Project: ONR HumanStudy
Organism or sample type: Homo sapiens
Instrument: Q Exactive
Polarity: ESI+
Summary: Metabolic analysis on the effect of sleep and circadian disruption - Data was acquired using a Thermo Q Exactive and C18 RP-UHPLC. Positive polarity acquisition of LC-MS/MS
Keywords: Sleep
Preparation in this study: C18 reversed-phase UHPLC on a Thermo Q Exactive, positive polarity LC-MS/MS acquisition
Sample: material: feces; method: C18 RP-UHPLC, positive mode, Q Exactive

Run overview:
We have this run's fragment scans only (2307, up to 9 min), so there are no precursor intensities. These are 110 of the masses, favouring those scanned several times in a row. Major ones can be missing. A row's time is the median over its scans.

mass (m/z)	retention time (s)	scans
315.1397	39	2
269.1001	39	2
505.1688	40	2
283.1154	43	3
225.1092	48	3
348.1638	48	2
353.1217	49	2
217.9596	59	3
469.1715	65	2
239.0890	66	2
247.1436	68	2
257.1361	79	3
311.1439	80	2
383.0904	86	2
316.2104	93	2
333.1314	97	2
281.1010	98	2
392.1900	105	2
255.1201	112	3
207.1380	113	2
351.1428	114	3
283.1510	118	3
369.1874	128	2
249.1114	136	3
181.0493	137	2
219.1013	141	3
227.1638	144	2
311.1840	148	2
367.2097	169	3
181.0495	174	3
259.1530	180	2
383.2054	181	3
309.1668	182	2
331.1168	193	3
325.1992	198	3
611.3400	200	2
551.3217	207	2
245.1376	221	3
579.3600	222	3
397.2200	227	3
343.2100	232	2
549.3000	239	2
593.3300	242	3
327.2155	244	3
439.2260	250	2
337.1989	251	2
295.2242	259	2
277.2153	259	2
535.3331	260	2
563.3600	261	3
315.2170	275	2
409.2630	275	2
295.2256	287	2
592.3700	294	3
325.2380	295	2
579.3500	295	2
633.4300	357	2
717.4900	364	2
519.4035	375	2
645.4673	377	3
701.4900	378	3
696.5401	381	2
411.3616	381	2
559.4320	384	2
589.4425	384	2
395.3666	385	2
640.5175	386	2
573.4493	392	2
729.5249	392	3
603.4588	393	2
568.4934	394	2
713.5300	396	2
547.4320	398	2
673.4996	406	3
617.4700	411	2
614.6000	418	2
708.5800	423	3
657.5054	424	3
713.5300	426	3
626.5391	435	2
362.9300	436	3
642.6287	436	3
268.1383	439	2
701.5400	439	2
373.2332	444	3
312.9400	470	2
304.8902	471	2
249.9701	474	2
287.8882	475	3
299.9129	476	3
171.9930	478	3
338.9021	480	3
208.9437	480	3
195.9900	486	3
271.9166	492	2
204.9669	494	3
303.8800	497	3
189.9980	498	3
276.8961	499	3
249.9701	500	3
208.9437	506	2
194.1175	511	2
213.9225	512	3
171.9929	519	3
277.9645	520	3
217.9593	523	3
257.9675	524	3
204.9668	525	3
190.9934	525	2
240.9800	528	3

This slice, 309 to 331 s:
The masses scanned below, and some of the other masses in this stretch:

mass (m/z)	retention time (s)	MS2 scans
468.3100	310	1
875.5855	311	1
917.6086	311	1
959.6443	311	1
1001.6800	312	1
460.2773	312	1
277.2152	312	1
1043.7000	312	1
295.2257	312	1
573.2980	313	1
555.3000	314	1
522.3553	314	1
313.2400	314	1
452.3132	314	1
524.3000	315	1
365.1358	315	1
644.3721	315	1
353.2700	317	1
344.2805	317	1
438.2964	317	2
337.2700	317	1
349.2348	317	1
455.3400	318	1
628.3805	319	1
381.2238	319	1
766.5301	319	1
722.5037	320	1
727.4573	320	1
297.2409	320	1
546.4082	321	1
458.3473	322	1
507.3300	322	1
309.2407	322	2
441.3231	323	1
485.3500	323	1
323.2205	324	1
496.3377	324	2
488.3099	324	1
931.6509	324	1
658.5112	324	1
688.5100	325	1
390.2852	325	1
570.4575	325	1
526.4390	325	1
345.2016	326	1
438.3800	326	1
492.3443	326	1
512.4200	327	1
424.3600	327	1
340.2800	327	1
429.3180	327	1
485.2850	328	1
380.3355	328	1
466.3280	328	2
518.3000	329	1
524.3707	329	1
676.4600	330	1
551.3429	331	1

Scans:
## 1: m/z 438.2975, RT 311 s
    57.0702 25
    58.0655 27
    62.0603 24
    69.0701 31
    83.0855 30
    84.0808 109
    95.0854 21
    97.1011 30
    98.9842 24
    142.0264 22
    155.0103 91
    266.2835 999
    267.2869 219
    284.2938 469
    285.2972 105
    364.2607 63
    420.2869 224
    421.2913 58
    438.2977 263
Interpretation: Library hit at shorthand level: LPE O-16:1 | C21H44NO6P | [M+H]+.
Assigned peaks: 83.0855 = C6H11+; 84.0808 = C5H10N+; 95.0854 = C7H11+; 97.1011 = C7H13+; 98.9842 = H4O4P+; 142.0264 = C2H9NO4P+; 155.0103 = C3H8O5P+; 266.2835 = C18H36N+ loss of C3H9O6P; 284.2938 = C18H38NO+ loss of C3H7O5P; 364.2607 = C18H39NO4P+ loss of C3H6O2; 420.2869 = C21H43NO5P+ loss of H2O; 438.2977 = C21H45NO6P+ (precursor)

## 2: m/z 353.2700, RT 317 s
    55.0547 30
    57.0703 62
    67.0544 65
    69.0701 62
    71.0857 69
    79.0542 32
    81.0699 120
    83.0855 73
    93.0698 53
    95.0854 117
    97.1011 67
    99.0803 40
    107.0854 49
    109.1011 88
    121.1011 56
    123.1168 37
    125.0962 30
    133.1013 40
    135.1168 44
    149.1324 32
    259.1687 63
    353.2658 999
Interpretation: [M+H]+ of C21H36O4. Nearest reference: MG 18:3; the fit is partial.
Assigned peaks: 55.0547 = C4H7+; 57.0703 = C4H9+; 67.0544 = C5H7+; 69.0701 = C5H9+; 79.0542 = C6H7+; 81.0699 = C6H9+; 83.0855 = C6H11+; 93.0698 = C7H9+; 95.0854 = C7H11+; 97.1011 = C7H13+; 99.0803 = C6H11O+; 107.0854 = C8H11+; 109.1011 = C8H13+; 123.1168 = C9H15+; 133.1013 = C10H13+; 135.1168 = C10H15+; 149.1324 = C11H17+; 353.2658 = C21H37O4+ (precursor)

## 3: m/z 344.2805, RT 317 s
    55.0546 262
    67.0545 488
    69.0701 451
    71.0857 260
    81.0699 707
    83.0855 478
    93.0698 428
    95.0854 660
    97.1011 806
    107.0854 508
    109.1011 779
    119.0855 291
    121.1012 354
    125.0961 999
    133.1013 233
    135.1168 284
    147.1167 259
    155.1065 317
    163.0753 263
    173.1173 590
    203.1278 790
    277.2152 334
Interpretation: Likely formula C19H34O4 ([M+NH4]+, ion C19H38NO4+).
Assigned peaks: 55.0546 = C4H7+; 67.0545 = C5H7+; 69.0701 = C5H9+; 71.0857 = C5H11+; 81.0699 = C6H9+; 83.0855 = C6H11+; 93.0698 = C7H9+; 95.0854 = C7H11+; 97.1011 = C7H13+; 107.0854 = C8H11+; 109.1011 = C8H13+; 119.0855 = C9H11+; 133.1013 = C10H13+; 135.1168 = C10H15+; 147.1167 = C11H15+; 155.1065 = C9H15O2+ loss of C10H23NO2; 163.0753 = C10H11O2+; 173.1173 = C9H17O3+ loss of C10H21NO; 203.1278 = C10H19O4+ loss of C9H19N; 277.2152 = C18H29O2+

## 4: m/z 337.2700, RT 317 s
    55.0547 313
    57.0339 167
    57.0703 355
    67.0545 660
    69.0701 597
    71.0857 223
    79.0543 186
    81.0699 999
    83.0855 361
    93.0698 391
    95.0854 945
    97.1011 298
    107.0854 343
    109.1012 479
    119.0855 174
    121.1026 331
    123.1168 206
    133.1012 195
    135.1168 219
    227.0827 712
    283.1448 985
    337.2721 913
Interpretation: Best ion formula, uncertain: C21H37O3+. Possibly formed in the source.
Assigned peaks: 55.0547 = C4H7+; 57.0339 = C3H5O+; 57.0703 = C4H9+; 67.0545 = C5H7+; 69.0701 = C5H9+; 71.0857 = C5H11+; 79.0543 = C6H7+; 81.0699 = C6H9+; 83.0855 = C6H11+; 93.0698 = C7H9+; 95.0854 = C7H11+; 97.1011 = C7H13+; 107.0854 = C8H11+; 109.1012 = C8H13+; 119.0855 = C9H11+; 123.1168 = C9H15+; 133.1012 = C10H13+; 135.1168 = C10H15+; 337.2721 = C21H37O3+ (precursor)

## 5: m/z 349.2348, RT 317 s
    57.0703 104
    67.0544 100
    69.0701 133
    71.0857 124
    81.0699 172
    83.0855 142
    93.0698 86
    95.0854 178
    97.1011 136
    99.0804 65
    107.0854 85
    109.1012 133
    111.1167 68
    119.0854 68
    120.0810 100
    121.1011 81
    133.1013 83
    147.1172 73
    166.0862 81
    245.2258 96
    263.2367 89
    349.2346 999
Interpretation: Comes out with scan 3, and together they fit one molecule, C19H34O4, as [M+NH4]+ there and [M+Na]+ here. From this scan alone: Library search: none. Tentative formulas, best first: C21H33O4+, score 0.27. Precursor loses C3H2O3 to 263.2367. Fragments with one fitting formula: 147.1172 C11H15+, 133.1013 C10H13+, 120.0810 C8H10N+, 119.0854 C9H11+, 111.1167 C8H15+, 109.1012 C8H13+, 107.0854 C8H11+, 97.1011 C7H13+, 95.0854 C7H11+, 93.0698 C7H9+, 83.0855 C6H11+, 81.0699 C6H9+, 71.0857 C5H11+, 69.0701 C5H9+, 67.0544 C5H7+, 57.0703 C4H9+. Possible markers: 120.0810 (phenylalanine immonium).

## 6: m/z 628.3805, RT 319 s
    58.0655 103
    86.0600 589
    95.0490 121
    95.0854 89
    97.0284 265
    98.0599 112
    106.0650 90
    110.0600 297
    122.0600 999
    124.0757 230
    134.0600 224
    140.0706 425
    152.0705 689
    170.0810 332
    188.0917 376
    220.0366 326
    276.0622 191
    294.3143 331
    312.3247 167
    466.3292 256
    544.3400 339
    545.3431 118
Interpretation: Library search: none. Tentative formulas, best first: C29H59NO11P+, score 0.10. Precursor loses C6H10O5 to 466.3292. Fragments with one fitting formula: 106.0650 C7H8N+, 95.0854 C7H11+, 86.0600 C4H8NO+, 58.0655 C3H8N+.

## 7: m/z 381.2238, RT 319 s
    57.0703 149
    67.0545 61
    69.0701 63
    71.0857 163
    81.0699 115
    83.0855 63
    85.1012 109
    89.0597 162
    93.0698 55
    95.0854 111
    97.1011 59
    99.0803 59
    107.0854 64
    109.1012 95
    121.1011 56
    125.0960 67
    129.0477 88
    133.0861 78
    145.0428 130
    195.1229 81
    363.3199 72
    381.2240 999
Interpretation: Best ion formula, uncertain: C19H34NaO6+. This ion alone may not settle the call.
Assigned peaks: 57.0703 = C4H9+; 67.0545 = C5H7+; 69.0701 = C5H9+; 71.0857 = C5H11+; 81.0699 = C6H9+; 83.0855 = C6H11+; 85.1012 = C6H13+; 89.0597 = C4H9O2+; 93.0698 = C7H9+; 95.0854 = C7H11+; 97.1011 = C7H13+; 99.0803 = C6H11O+; 107.0854 = C8H11+; 109.1012 = C8H13+; 133.0861 = C6H13O3+; 195.1229 = C8H19O5+ loss of C11H15NaO; 381.2240 = C19H34NaO6+ (precursor)

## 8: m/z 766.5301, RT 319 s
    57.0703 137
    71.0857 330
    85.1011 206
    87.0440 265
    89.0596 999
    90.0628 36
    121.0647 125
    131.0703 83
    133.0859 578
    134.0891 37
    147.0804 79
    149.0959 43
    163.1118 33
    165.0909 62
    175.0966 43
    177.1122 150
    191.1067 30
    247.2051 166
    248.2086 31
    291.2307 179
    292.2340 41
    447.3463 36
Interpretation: [M+NH4]+ of C39H72O13; a weak lead is CCCCCCCCCc1ccc(OCCOCCOCCOCCOCCOCCOCCOCCOCCOCCOCCOCCO)cc1 or something close to it.
Candidates for C39H72O13 [M+NH4]+, with the chance of each: 0.34 CCCCCCCCCc1ccc(OCCOCCOCCOCCOCCOCCOCCOCCOCCOCCOCCOCCO)cc1; 0.10 CCCCCCC(C)(C)c1ccc(OCCOCCOCCOCCOCCOCCOCCOCCOCCOCCOCCOCCO)cc1; 0.06 CCC(C)CCC(CC)c1ccc(OCCOCCOCCOCCOCCOCCOCCOCCOCCOCCOCCOCCO)cc1; 0.03 CCCCC(CCCC)c1ccc(OCCOCCOCCOCCOCCOCCOCCOCCOCCOCCOCCOCCO)cc1; 0.47 not listed
Assigned peaks: 57.0703 = C4H9+; 71.0857 = C5H11+; 85.1011 = C6H13+; 87.0440 = C4H7O2+; 89.0596 = C4H9O2+; 121.0647 = C8H9O+; 131.0703 = C6H11O3+; 133.0859 = C6H13O3+; 147.0804 = C10H11O+; 165.0909 = C10H13O2+; 175.0966 = C8H15O4+; 177.1122 = C8H17O4+; 247.2051 = C17H27O+; 291.2307 = C19H31O2+

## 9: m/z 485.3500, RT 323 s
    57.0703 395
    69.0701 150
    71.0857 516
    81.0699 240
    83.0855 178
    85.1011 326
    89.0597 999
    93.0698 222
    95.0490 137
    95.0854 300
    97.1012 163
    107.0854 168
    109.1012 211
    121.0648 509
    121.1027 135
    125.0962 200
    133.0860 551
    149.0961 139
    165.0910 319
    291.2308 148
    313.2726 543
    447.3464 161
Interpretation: [M+H]+ of C27H48O7; a weak lead is CCCCCCCCCc1ccc(OCCOCCOCCOCCOCCOCCO)cc1 or something close to it.
Candidates for C27H48O7 [M+H]+, with the chance of each: 0.37 CCCCCCCCCc1ccc(OCCOCCOCCOCCOCCOCCO)cc1; 0.05 CCCCCCCCCc1ccccc1OCCOCCOCCOCCOCCOCCO; 0.04 CCCCCCC(C)(C)c1ccc(OCCOCCOCCOCCOCCOCCO)cc1; 0.54 not listed
Assigned peaks: 57.0703 = C4H9+; 69.0701 = C5H9+; 71.0857 = C5H11+; 81.0699 = C6H9+; 83.0855 = C6H11+; 85.1011 = C6H13+; 93.0698 = C7H9+; 95.0490 = C6H7O+; 95.0854 = C7H11+; 97.1012 = C7H13+; 107.0854 = C8H11+; 109.1012 = C8H13+; 121.0648 = C8H9O+; 165.0910 = C10H13O2+; 291.2308 = C19H31O2+ loss of C8H18O5; 313.2726 = C19H37O3+ loss of C8H12O4

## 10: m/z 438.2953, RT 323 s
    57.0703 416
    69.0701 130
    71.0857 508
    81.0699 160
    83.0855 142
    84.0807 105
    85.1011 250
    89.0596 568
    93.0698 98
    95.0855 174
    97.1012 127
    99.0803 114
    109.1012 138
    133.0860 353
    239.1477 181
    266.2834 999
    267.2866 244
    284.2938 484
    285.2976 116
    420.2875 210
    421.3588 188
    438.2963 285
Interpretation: Best ion formula, uncertain: C21H45NO6P+. A better scan would help confirm this.
Assigned peaks: 57.0703 = C4H9+; 69.0701 = C5H9+; 71.0857 = C5H11+; 81.0699 = C6H9+; 83.0855 = C6H11+; 84.0807 = C5H10N+; 85.1011 = C6H13+; 93.0698 = C7H9+; 95.0855 = C7H11+; 97.1012 = C7H13+; 99.0803 = C6H11O+; 109.1012 = C8H13+; 266.2834 = C18H36N+ loss of C3H9O6P; 284.2938 = C18H38NO+ loss of C3H7O5P; 420.2875 = C21H43NO5P+ loss of H2O; 438.2963 = C21H45NO6P+ (precursor)

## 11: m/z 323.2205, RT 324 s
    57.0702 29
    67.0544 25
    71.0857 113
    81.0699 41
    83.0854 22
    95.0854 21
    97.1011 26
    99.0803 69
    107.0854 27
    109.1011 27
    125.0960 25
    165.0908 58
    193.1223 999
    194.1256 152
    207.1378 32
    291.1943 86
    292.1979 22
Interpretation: Likely formula C19H30O4 ([M+H]+, ion C19H31O4+).
Assigned peaks: 71.0857 = C5H11+; 81.0699 = C6H9+; 99.0803 = C6H11O+; 165.0908 = C10H13O2+ loss of C9H18O2; 193.1223 = C12H17O2+ loss of C7H14O2; 291.1943 = C18H27O3+ loss of CH4O

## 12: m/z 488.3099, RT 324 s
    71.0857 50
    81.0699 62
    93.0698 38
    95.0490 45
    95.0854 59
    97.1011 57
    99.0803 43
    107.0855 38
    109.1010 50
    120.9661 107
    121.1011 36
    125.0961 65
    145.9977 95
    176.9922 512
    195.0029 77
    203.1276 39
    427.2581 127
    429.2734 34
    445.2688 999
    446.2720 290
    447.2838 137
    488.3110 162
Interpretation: Tentatively the lipid LPE O-18:1 (C23H48NO6P, [M+Na]+).
Assigned peaks: 71.0857 = C5H11+; 81.0699 = C6H9+; 95.0490 = C6H7O+; 95.0854 = C7H11+; 97.1011 = C7H13+; 99.0803 = C6H11O+; 109.1010 = C8H13+; 145.9977 = C2H6NNaO3P+; 176.9922 = C3H7NaO5P+; 195.0029 = C3H9NaO6P+; 427.2581 = C21H41NaO5P+ loss of C2H7NO; 445.2688 = C21H43NaO6P+ loss of C2H5N; 488.3110 = C23H48NNaO6P+ (precursor)

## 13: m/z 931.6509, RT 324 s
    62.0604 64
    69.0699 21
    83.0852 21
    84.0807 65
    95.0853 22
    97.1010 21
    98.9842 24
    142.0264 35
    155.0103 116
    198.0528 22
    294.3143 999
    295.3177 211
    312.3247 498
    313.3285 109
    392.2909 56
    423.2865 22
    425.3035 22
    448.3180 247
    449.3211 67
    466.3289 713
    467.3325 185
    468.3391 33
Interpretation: Comes out with scan 12, and the two masses fit one molecule, C23H48NO6P, as [M+Na]+ there and [2M+H]+ here. That would make the ion C46H97N2O12P2+.
Assigned peaks: 62.0604 = C2H8NO+; 84.0807 = C5H10N+; 155.0103 = C3H8O5P+; 294.3143 = C20H40N+; 312.3247 = C20H42NO+; 392.2909 = C20H43NO4P+

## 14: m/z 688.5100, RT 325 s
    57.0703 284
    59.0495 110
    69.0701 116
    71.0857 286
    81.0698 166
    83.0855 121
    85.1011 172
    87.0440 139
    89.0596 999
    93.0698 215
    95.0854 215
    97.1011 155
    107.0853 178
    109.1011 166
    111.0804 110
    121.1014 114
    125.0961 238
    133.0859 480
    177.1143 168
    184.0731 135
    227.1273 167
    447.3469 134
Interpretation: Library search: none. Formula: undetermined. Fragments with one fitting formula: 109.1011 C8H13+, 107.0853 C8H11+, 97.1011 C7H13+, 95.0854 C7H11+, 93.0698 C7H9+, 89.0596 C4H9O2+, 87.0440 C4H7O2+, 85.1011 C6H13+, 83.0855 C6H11+, 81.0698 C6H9+, 71.0857 C5H11+, 69.0701 C5H9+, 59.0495 C3H7O+, 57.0703 C4H9+. Possible markers: 89.0596 (polyethylene glycol unit).

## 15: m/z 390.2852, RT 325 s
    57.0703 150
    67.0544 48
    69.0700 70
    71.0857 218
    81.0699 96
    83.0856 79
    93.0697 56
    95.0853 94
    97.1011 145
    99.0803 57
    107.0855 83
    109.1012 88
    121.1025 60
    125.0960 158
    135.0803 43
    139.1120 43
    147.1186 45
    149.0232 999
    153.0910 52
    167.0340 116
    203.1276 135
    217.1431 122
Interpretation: Likely formula C20H36O6 ([M+NH4]+, ion C20H40NO6+). A better scan would help confirm this.
Assigned peaks: 57.0703 = C4H9+; 67.0544 = C5H7+; 69.0700 = C5H9+; 71.0857 = C5H11+; 81.0699 = C6H9+; 83.0856 = C6H11+; 93.0697 = C7H9+; 95.0853 = C7H11+; 97.1011 = C7H13+; 99.0803 = C6H11O+; 107.0855 = C8H11+; 109.1012 = C8H13+; 135.0803 = C9H11O+; 139.1120 = C9H15O+; 149.0232 = C8H5O3+; 153.0910 = C9H13O2+; 167.0340 = C8H7O4+; 203.1276 = C10H19O4+ loss of C10H21NO2; 217.1431 = C11H21O4+ loss of C9H19NO2

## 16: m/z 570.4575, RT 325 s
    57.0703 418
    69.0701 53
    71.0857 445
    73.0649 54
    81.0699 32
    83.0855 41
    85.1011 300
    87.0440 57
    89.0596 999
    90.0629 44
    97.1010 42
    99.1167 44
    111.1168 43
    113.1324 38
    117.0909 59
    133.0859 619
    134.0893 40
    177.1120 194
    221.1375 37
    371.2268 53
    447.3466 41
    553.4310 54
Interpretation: [M+NH4]+ of C29H60O9; a weak lead is CCCCCCCCCCCCCOCCOCCOCCOCCOCCOCCOCCOCCO or something close to it. Likely class: Organooxygen compounds.
Candidates for C29H60O9 [M+NH4]+, with the chance of each: 0.41 CCCCCCCCCCCCCOCCOCCOCCOCCOCCOCCOCCOCCO; 0.10 CC(C)CCCCCCCCCCOCCOCCOCCOCCOCCOCCOCCOCCO; 0.49 not listed
Assigned peaks: 57.0703 = C4H9+; 69.0701 = C5H9+; 71.0857 = C5H11+; 73.0649 = C4H9O+; 83.0855 = C6H11+; 85.1011 = C6H13+; 87.0440 = C4H7O2+; 89.0596 = C4H9O2+; 97.1010 = C7H13+; 99.1167 = C7H15+; 111.1168 = C8H15+; 117.0909 = C6H13O2+; 133.0859 = C6H13O3+; 177.1120 = C8H17O4+; 371.2268 = C16H35O9+ loss of C13H29N; 553.4310 = C29H61O9+ loss of NH3

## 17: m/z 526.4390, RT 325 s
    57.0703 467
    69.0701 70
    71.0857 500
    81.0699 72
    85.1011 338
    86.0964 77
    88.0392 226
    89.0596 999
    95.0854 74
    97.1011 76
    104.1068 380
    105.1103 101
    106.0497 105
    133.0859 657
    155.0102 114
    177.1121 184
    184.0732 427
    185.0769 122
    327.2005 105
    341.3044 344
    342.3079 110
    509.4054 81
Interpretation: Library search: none. Formula: undetermined. Fragments with one fitting formula: 106.0497 C3H8NO3+, 104.1068 C5H14NO+, 97.1011 C7H13+, 95.0854 C7H11+, 89.0596 C4H9O2+, 88.0392 C3H6NO2+, 86.0964 C5H12N+, 85.1011 C6H13+, 81.0699 C6H9+, 71.0857 C5H11+, 69.0701 C5H9+, 57.0703 C4H9+. Possible markers: 104.1068 (choline), 89.0596 (polyethylene glycol unit).

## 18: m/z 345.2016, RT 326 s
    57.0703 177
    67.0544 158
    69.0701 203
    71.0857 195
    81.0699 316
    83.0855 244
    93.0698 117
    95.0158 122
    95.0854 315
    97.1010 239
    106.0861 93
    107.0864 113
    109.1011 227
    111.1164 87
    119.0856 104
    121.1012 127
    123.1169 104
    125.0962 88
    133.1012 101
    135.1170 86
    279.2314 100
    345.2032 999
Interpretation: Appears at about the same time as scan 11, and the two masses fit one molecule, C19H30O4, as [M+H]+ there and [M+Na]+ here. The ion is then C19H30NaO4+.
Assigned peaks: 57.0703 = C4H9+; 67.0544 = C5H7+; 69.0701 = C5H9+; 71.0857 = C5H11+; 81.0699 = C6H9+; 83.0855 = C6H11+; 93.0698 = C7H9+; 95.0854 = C7H11+; 97.1010 = C7H13+; 107.0864 = C8H11+; 109.1011 = C8H13+; 111.1164 = C8H15+; 119.0856 = C9H11+; 123.1169 = C9H15+; 133.1012 = C10H13+; 135.1170 = C10H15+; 345.2032 = C19H30NaO4+ (precursor)

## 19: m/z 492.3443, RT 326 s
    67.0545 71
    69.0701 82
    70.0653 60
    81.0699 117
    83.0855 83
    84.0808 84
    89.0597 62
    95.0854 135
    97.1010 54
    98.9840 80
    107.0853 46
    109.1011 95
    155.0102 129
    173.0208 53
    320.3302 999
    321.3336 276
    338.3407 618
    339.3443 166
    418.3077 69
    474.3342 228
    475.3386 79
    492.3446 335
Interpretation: Probably LPE O-20:2, C25H50NO6P, as [M+H]+.
Assigned peaks: 67.0545 = C5H7+; 69.0701 = C5H9+; 70.0653 = C4H8N+; 81.0699 = C6H9+; 83.0855 = C6H11+; 84.0808 = C5H10N+; 95.0854 = C7H11+; 97.1010 = C7H13+; 98.9840 = H4O4P+; 107.0853 = C8H11+; 109.1011 = C8H13+; 155.0102 = C3H8O5P+; 173.0208 = C3H10O6P+; 320.3302 = C22H42N+ loss of C3H9O6P; 338.3407 = C22H44NO+ loss of C3H7O5P; 418.3077 = C22H45NO4P+ loss of C3H6O2; 474.3342 = C25H49NO5P+ loss of H2O; 492.3446 = C25H51NO6P+ (precursor)

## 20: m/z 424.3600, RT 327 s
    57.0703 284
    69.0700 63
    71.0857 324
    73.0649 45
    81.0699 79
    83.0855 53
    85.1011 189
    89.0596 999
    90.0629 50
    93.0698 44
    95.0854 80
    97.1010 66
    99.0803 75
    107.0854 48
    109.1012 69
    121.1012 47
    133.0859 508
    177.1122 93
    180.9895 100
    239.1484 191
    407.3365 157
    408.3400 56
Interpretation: Likely Laureth-5, CCCCCCCCCCCCOCCOCCOCCOCCOCCO or a close isomer (C22H46O6, [M+NH4]+).
Assigned peaks: 57.0703 = C4H9+; 69.0700 = C5H9+; 71.0857 = C5H11+; 73.0649 = C4H9O+; 81.0699 = C6H9+; 83.0855 = C6H11+; 85.1011 = C6H13+; 93.0698 = C7H9+; 95.0854 = C7H11+; 97.1010 = C7H13+; 99.0803 = C6H11O+; 107.0854 = C8H11+; 109.1012 = C8H13+; 239.1484 = C10H23O6+ loss of C12H27N; 407.3365 = C22H47O6+ loss of NH3

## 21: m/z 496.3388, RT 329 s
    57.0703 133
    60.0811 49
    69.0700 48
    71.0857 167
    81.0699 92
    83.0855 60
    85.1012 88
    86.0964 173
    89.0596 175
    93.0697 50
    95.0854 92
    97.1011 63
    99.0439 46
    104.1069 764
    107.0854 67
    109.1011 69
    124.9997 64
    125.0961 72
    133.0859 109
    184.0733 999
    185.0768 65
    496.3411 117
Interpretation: [M+H]+ of LPC 16:0, C24H50NO7P (rule-based lipid annotation).
Assigned peaks: 57.0703 = C4H9+; 60.0811 = C3H10N+; 69.0700 = C5H9+; 71.0857 = C5H11+; 81.0699 = C6H9+; 83.0855 = C6H11+; 85.1012 = C6H13+; 86.0964 = C5H12N+; 93.0697 = C7H9+; 95.0854 = C7H11+; 97.1011 = C7H13+; 99.0439 = C5H7O2+; 104.1069 = C5H14NO+; 107.0854 = C8H11+; 109.1011 = C8H13+; 124.9997 = C2H6O4P+; 184.0733 = C5H15NO4P+; 496.3411 = C24H51NO7P+ (precursor)

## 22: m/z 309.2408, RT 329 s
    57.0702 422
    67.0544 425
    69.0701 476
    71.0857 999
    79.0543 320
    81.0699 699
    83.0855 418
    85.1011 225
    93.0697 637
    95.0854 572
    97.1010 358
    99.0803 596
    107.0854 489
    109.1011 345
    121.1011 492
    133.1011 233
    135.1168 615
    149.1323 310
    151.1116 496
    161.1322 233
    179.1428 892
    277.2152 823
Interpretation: Tentatively the lipid FA 18:3;O methyl ester (C19H32O3, [M+H]+).
Assigned peaks: 57.0702 = C4H9+; 67.0544 = C5H7+; 69.0701 = C5H9+; 71.0857 = C5H11+; 79.0543 = C6H7+; 81.0699 = C6H9+; 83.0855 = C6H11+; 85.1011 = C6H13+; 93.0697 = C7H9+; 95.0854 = C7H11+; 97.1010 = C7H13+; 99.0803 = C6H11O+; 107.0854 = C8H11+; 109.1011 = C8H13+; 133.1011 = C10H13+ loss of C9H20O3; 135.1168 = C10H15+ loss of C9H18O3; 149.1323 = C11H17+ loss of C8H16O3; 151.1116 = C10H15O+ loss of C9H18O2; 161.1322 = C12H17+ loss of C7H16O3; 179.1428 = C12H19O+ loss of C7H14O2; 277.2152 = C18H29O2+ loss of CH4O

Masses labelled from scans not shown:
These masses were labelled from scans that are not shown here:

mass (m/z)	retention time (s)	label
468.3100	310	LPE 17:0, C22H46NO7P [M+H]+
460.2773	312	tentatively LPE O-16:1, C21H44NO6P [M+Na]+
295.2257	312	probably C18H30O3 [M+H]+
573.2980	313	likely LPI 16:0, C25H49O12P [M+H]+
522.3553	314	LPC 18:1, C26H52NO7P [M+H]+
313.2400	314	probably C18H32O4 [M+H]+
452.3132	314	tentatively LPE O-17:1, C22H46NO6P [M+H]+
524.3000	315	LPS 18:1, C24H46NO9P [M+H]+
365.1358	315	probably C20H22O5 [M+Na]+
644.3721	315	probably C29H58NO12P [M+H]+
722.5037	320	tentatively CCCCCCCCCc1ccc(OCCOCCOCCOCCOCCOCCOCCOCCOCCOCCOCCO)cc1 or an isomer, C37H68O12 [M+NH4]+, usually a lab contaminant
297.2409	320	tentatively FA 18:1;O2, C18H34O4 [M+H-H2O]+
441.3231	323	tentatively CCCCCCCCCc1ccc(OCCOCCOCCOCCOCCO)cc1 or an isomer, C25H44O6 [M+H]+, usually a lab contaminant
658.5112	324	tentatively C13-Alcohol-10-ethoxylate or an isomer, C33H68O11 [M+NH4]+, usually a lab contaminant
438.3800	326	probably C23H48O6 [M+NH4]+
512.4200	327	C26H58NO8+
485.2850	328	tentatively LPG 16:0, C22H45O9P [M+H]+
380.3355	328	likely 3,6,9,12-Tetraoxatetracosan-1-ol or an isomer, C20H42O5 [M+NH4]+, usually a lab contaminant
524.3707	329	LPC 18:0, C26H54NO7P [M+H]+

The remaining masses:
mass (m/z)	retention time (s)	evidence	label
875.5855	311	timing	probably [2M+H]+ of the molecule that gives 460.2773 (tentatively LPE O-16:1)
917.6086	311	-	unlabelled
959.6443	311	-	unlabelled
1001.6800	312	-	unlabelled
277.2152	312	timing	probably [M+H-H2O]+ of the molecule that gives 295.2257 (C18H30O3)
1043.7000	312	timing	probably [2M+H]+ of the molecule that gives 522.3553 (LPC 18:1)
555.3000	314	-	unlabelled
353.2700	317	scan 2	tentatively MG 18:3 or an isomer, C21H36O4 [M+H]+
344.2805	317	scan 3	probably C19H34O4 [M+NH4]+
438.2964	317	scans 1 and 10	putatively LPE O-16:1, C21H44NO6P [M+H]+
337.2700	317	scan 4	tentatively C21H37O3+
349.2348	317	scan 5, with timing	probably [M+Na]+ of the molecule that gives 344.2805 (C19H34O4)
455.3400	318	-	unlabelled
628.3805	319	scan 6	unlabelled
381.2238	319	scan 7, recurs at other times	tentatively C19H34NaO6+ (perhaps background, or a peak's tail)
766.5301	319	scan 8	tentatively CCCCCCCCCc1ccc(OCCOCCOCCOCCOCCOCCOCCOCCOCCOCCOCCOCCO)cc1 or an isomer, C39H72O13 [M+NH4]+, usually a lab contaminant
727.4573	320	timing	probably [M+Na]+ of the molecule that gives 722.5037 (C37H68O12), usually a lab contaminant
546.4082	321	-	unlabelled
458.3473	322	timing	probably [M+NH4]+ of the molecule that gives 441.3231 (tentatively CCCCCCCCCc1ccc(OCCOCCOCCOCCOCCO)cc1 or an isomer), usually a lab contaminant
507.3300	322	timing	probably [M+Na]+ of the molecule that gives 485.3500 (tentatively CCCCCCCCCc1ccc(OCCOCCOCCOCCOCCOCCO)cc1 or an isomer), usually a lab contaminant
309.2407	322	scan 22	tentatively FA 18:3;O methyl ester, C19H32O3 [M+H]+
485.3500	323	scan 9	tentatively CCCCCCCCCc1ccc(OCCOCCOCCOCCOCCOCCO)cc1 or an isomer, C27H48O7 [M+H]+, usually a lab contaminant
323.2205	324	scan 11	probably C19H30O4 [M+H]+
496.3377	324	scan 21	LPC 16:0, C24H50NO7P [M+H]+
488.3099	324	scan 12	tentatively LPE O-18:1, C23H48NO6P [M+Na]+
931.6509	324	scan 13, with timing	probably [2M+H]+ of the molecule that gives 488.3099 (tentatively LPE O-18:1)
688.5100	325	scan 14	unlabelled
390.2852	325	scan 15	probably C20H36O6 [M+NH4]+
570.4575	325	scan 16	tentatively CCCCCCCCCCCCCOCCOCCOCCOCCOCCOCCOCCOCCO or an isomer, C29H60O9 [M+NH4]+, usually a lab contaminant
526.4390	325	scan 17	unlabelled
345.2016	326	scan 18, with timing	probably [M+Na]+ of the molecule that gives 323.2205 (C19H30O4)
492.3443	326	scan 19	likely LPE O-20:2, C25H50NO6P [M+H]+
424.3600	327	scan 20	likely Laureth-5 or an isomer, C22H46O6 [M+NH4]+, usually a lab contaminant
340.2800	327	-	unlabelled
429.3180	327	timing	probably [M+Na]+ of the molecule that gives 424.3600 (likely Laureth-5 or an isomer), usually a lab contaminant
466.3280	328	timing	probably [M+H]+ of the molecule that gives 488.3099 (tentatively LPE O-18:1)
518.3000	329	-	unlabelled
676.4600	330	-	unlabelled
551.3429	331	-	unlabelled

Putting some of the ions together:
- At 312 s, 2 masses probably come from one molecule, tentatively LPE O-16:1 (C21H44NO6P): 460.2773 [M+Na]+ and 875.5855 [2M+H]+.
- At 312 s, 2 masses probably come from one molecule, C18H30O3: 295.2257 [M+H]+ and 277.2152 [M+H-H2O]+.
- At 314 s, 2 masses probably come from one molecule, LPC 18:1 (C26H52NO7P): 522.3553 [M+H]+ and 1043.7000 [2M+H]+.
- At 317 s, 2 masses probably come from one molecule, C19H34O4: 344.2805 [M+NH4]+ and 349.2348 [M+Na]+.
- At 320 s, 2 masses probably come from one molecule, tentatively CCCCCCCCCc1ccc(OCCOCCOCCOCCOCCOCCOCCOCCOCCOCCOCCO)cc1 or an isomer (C37H68O12), usually a lab contaminant: 722.5037 [M+NH4]+ and 727.4573 [M+Na]+.
- At 323 s, 2 masses probably come from one molecule, tentatively CCCCCCCCCc1ccc(OCCOCCOCCOCCOCCO)cc1 or an isomer (C25H44O6), usually a lab contaminant: 441.3231 [M+H]+ and 458.3473 [M+NH4]+.
- At 323 s, 2 masses probably come from one molecule, tentatively CCCCCCCCCc1ccc(OCCOCCOCCOCCOCCOCCO)cc1 or an isomer (C27H48O7), usually a lab contaminant: 485.3500 [M+H]+ and 507.3300 [M+Na]+.
- At 324 s, 2 masses probably come from one molecule, C19H30O4: 323.2205 [M+H]+ and 345.2016 [M+Na]+.
- At 324 s, 3 masses probably come from one molecule, tentatively LPE O-18:1 (C23H48NO6P): 488.3099 [M+Na]+, 466.3280 [M+H]+ and 931.6509 [2M+H]+.
- At 327 s, 2 masses probably come from one molecule, likely Laureth-5 or an isomer (C22H46O6), usually a lab contaminant: 424.3600 [M+NH4]+ and 429.3180 [M+Na]+.